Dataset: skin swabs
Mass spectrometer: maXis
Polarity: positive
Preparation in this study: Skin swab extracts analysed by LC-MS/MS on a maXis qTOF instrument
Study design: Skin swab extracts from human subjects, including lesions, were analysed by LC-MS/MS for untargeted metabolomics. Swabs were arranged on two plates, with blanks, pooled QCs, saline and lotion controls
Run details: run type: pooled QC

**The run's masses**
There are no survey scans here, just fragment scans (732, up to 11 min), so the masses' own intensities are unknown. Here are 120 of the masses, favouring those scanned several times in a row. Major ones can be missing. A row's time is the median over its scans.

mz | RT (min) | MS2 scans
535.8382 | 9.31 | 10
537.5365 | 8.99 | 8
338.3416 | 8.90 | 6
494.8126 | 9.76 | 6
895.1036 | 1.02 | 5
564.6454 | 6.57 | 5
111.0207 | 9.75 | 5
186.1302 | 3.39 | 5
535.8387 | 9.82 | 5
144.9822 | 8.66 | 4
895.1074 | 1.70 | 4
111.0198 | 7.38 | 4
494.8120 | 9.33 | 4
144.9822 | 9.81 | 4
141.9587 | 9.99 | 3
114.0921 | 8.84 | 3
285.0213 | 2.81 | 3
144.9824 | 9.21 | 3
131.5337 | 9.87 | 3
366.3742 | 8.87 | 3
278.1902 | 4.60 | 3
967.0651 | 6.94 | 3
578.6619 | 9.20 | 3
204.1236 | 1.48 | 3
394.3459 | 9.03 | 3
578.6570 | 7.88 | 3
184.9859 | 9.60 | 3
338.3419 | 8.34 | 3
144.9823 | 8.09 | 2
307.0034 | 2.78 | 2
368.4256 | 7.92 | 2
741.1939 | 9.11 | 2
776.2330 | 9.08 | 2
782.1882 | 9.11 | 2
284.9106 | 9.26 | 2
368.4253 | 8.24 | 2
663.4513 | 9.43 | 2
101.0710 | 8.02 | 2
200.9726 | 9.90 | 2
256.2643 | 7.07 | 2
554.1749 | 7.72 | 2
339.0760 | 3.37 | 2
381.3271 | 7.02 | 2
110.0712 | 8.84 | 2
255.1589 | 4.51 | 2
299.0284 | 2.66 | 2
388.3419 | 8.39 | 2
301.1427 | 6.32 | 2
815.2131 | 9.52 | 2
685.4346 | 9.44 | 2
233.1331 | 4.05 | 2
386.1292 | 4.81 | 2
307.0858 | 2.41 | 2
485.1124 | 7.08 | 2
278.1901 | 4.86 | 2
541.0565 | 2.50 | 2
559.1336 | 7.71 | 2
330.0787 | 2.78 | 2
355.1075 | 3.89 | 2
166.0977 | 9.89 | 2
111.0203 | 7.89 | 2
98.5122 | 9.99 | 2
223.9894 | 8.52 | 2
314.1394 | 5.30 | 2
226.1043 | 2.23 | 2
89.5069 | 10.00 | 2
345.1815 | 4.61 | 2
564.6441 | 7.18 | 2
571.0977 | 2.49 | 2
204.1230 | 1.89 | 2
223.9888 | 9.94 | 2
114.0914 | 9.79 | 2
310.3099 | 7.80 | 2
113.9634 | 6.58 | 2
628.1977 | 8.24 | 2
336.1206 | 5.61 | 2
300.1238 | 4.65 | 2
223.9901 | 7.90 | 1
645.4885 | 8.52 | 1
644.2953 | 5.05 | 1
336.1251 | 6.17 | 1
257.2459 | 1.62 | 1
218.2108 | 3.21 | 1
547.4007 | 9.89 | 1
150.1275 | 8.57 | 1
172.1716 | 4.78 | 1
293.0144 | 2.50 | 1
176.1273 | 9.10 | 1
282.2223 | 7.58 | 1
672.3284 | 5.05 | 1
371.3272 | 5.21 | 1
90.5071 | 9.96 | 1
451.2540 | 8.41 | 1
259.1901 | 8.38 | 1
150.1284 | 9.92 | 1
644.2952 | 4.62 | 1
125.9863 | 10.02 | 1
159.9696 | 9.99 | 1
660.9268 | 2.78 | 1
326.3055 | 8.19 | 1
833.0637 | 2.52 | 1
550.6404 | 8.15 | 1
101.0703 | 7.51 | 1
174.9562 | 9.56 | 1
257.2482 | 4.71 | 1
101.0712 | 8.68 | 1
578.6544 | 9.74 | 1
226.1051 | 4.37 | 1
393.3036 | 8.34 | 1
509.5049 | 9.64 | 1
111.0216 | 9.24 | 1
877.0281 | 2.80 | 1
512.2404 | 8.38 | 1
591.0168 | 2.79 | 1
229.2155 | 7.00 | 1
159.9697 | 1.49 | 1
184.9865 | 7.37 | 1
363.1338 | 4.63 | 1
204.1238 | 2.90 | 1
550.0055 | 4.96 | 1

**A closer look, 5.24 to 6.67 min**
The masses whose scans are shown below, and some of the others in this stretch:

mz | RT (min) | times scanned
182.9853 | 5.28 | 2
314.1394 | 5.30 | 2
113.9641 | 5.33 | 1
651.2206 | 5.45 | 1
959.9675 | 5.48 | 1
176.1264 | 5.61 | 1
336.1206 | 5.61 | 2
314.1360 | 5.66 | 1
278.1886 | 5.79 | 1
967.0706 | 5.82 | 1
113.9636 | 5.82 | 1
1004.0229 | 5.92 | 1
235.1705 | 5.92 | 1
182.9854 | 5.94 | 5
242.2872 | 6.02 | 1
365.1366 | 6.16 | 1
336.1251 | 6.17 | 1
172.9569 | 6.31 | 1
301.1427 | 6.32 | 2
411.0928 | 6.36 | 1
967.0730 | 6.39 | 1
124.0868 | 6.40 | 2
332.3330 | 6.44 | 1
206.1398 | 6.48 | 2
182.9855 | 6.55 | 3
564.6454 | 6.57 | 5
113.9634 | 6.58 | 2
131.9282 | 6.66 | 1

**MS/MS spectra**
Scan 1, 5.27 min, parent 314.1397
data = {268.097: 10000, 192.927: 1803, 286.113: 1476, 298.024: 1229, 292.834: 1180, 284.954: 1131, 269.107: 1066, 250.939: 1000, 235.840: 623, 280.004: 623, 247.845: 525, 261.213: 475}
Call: [M+H]+ of C18H19NO4; best candidate, uncertain: Coumarin 314, CCOC(=O)c1cc2cc3c4c(c2oc1=O)CCCN4CCC3. Estimated probability 0.67.
Ranked candidates for C18H19NO4 [M+H]+:
- Coumarin 314, CCOC(=O)c1cc2cc3c4c(c2oc1=O)CCCN4CCC3, p=67%
- none of these, p=33%
Fragment ions:
- 268.097 C16H14NO3+

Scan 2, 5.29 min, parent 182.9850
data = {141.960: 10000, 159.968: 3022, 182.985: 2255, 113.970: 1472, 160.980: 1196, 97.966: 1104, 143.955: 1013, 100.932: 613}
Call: Probably not a sample metabolite as such: iron adduct ion, FeC5H7N2O2+. This scan alone may not settle the call. Estimated probability 0.69.

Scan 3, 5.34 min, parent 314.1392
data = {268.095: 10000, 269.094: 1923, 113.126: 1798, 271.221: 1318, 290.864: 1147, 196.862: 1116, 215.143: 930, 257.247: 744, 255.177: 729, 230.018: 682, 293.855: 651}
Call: [M+H]+ of C18H19NO4; best candidate, uncertain: Coumarin 314, CCOC(=O)c1cc2cc3c4c(c2oc1=O)CCCN4CCC3. Estimated probability 0.64.
Ranked candidates for C18H19NO4 [M+H]+:
- Coumarin 314, CCOC(=O)c1cc2cc3c4c(c2oc1=O)CCCN4CCC3, p=64%
- none of these, p=36%
Fragment ions:
- 215.143 C15H19O+
- 268.095 C16H14NO3+

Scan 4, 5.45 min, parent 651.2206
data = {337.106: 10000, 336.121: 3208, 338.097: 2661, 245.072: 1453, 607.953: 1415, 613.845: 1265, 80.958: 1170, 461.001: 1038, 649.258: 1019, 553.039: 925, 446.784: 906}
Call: Likely Diethylene glycol dibenzoate, O=C(OCCOCCOC(=O)c1ccccc1)c1ccccc1 (C18H18O5, [2M+Na]+). Another ion of the same compound would help confirm this. Estimated probability 0.74.

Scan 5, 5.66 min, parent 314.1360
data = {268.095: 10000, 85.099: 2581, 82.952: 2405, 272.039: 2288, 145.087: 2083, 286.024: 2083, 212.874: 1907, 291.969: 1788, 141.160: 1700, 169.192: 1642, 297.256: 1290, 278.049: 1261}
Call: [M+H]+ of C18H19NO4; best candidate, uncertain: Coumarin 314, CCOC(=O)c1cc2cc3c4c(c2oc1=O)CCCN4CCC3. Much of the strong signal is not assigned to this ion.

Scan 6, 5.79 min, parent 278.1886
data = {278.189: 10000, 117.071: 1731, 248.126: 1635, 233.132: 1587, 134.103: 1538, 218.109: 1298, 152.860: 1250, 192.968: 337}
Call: Tentative composition C20H24N+.

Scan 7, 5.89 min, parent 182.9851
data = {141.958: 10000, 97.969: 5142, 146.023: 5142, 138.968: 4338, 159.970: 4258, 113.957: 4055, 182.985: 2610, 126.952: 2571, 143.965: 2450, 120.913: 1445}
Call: Likely inorganic or metal-containing ion. This scan alone may not settle the call. Estimated probability 0.78.

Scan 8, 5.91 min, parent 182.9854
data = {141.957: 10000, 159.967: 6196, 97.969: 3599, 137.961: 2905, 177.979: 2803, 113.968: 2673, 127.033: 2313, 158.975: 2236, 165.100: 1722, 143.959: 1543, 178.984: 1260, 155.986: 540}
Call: Likely inorganic or metal-containing ion. Estimated probability 0.80.

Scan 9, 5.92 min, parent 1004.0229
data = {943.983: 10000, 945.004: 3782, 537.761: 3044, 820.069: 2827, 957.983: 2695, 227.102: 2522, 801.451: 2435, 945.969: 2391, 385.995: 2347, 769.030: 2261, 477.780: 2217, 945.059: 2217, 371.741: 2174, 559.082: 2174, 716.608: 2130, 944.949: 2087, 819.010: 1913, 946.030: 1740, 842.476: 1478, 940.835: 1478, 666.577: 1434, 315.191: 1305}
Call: Losses from the precursor: C2H6O to 957.983, C3H9N to 944.949.

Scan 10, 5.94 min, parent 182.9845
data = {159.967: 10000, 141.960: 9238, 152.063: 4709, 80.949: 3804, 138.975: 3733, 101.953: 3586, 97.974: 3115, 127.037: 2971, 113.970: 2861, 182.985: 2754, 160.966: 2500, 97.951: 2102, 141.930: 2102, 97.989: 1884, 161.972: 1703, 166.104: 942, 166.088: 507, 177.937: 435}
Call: Likely inorganic or metal-containing ion. This scan alone may not settle the call. Estimated probability 0.78.

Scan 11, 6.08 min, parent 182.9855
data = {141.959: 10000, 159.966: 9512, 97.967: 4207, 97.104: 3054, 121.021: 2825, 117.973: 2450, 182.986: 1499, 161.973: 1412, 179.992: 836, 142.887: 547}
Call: Probably not a sample metabolite as such: iron adduct ion, FeC5H7N2O2+. Estimated probability 0.70.

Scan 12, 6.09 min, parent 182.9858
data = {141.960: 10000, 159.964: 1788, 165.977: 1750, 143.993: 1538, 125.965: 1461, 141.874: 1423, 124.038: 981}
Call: Probably not a sample metabolite as such: iron adduct ion, FeC5H7N2O2+. This scan alone may not settle the call. Estimated probability 0.69.

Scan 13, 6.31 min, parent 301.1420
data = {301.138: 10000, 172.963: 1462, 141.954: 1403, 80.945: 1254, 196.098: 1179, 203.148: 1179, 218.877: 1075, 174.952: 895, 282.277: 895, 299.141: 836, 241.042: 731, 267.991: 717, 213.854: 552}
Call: Ion formula C16H22NaO4+; adduct and structure open. Another ion of the same compound would help confirm this.

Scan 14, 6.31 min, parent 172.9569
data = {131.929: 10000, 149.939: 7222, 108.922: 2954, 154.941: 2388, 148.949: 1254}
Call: Likely inorganic or metal-containing ion. This scan alone may not settle the call. Estimated probability 0.78.

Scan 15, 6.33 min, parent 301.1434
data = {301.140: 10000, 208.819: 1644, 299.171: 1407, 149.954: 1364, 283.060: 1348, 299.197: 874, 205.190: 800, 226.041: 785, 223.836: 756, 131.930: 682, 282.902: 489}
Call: Tentative composition C16H22NaO4+. Another ion of the same compound would help confirm this.

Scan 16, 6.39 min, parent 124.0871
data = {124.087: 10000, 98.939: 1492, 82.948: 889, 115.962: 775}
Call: Tentative composition C6H10N3+.

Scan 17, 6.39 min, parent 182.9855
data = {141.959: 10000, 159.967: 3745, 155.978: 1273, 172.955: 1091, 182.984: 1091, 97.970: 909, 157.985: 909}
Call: Likely inorganic or metal-containing ion. This scan alone may not settle the call. Estimated probability 0.77.

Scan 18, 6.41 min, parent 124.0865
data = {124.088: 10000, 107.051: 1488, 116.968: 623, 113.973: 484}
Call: Tentative composition C6H10N3+.

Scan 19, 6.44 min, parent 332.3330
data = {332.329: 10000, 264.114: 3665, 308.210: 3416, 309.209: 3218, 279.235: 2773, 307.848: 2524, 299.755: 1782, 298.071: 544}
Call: Tentative composition C23H42N+. This scan alone may not settle the call.

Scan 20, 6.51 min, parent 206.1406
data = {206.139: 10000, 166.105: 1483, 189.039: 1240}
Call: Tentative composition C9H20NO4+. This scan alone may not settle the call.

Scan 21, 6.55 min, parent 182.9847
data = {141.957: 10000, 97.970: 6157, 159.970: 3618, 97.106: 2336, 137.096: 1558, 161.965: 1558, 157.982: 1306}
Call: Likely inorganic or metal-containing ion. This scan alone may not settle the call. Estimated probability 0.78.

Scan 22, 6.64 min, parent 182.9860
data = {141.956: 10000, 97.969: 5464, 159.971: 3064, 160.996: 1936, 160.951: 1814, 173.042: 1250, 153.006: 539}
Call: Likely inorganic or metal-containing ion. This scan alone may not settle the call. Estimated probability 0.76.

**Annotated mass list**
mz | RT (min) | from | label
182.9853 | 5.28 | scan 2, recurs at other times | probably an iron adduct ion (perhaps background, or a peak's tail)
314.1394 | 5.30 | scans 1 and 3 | tentatively Coumarin 314, C18H19NO4 [M+H]+, usually a lab contaminant
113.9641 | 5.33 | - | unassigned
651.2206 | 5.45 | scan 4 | likely Diethylene glycol dibenzoate, C18H18O5 [2M+Na]+, usually a lab contaminant
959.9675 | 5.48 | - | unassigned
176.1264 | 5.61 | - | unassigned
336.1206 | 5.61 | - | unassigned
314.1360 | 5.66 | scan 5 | tentatively Coumarin 314, C18H19NO4 [M+H]+ (the spectrum may be mixed), usually a lab contaminant
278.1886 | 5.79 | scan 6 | tentatively C20H24N+
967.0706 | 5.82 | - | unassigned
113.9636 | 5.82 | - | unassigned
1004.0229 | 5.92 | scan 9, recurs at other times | unassigned (perhaps background, or a peak's tail)
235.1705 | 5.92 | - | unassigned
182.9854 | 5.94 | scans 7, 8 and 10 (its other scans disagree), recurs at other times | probably an inorganic or metal-containing ion (perhaps background, or a peak's tail)
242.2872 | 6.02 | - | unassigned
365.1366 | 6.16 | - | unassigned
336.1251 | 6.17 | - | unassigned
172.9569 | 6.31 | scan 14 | probably an inorganic or metal-containing ion
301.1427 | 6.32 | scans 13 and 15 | probably C16H22NaO4+
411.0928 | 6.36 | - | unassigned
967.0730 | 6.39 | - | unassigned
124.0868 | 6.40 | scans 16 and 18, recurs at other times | tentatively C6H10N3+ (perhaps background, or a peak's tail)
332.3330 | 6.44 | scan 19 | tentatively C23H42N+
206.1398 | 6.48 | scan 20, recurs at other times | tentatively C9H20NO4+ (perhaps background, or a peak's tail)
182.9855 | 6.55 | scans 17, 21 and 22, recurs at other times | probably an inorganic or metal-containing ion (perhaps background, or a peak's tail)
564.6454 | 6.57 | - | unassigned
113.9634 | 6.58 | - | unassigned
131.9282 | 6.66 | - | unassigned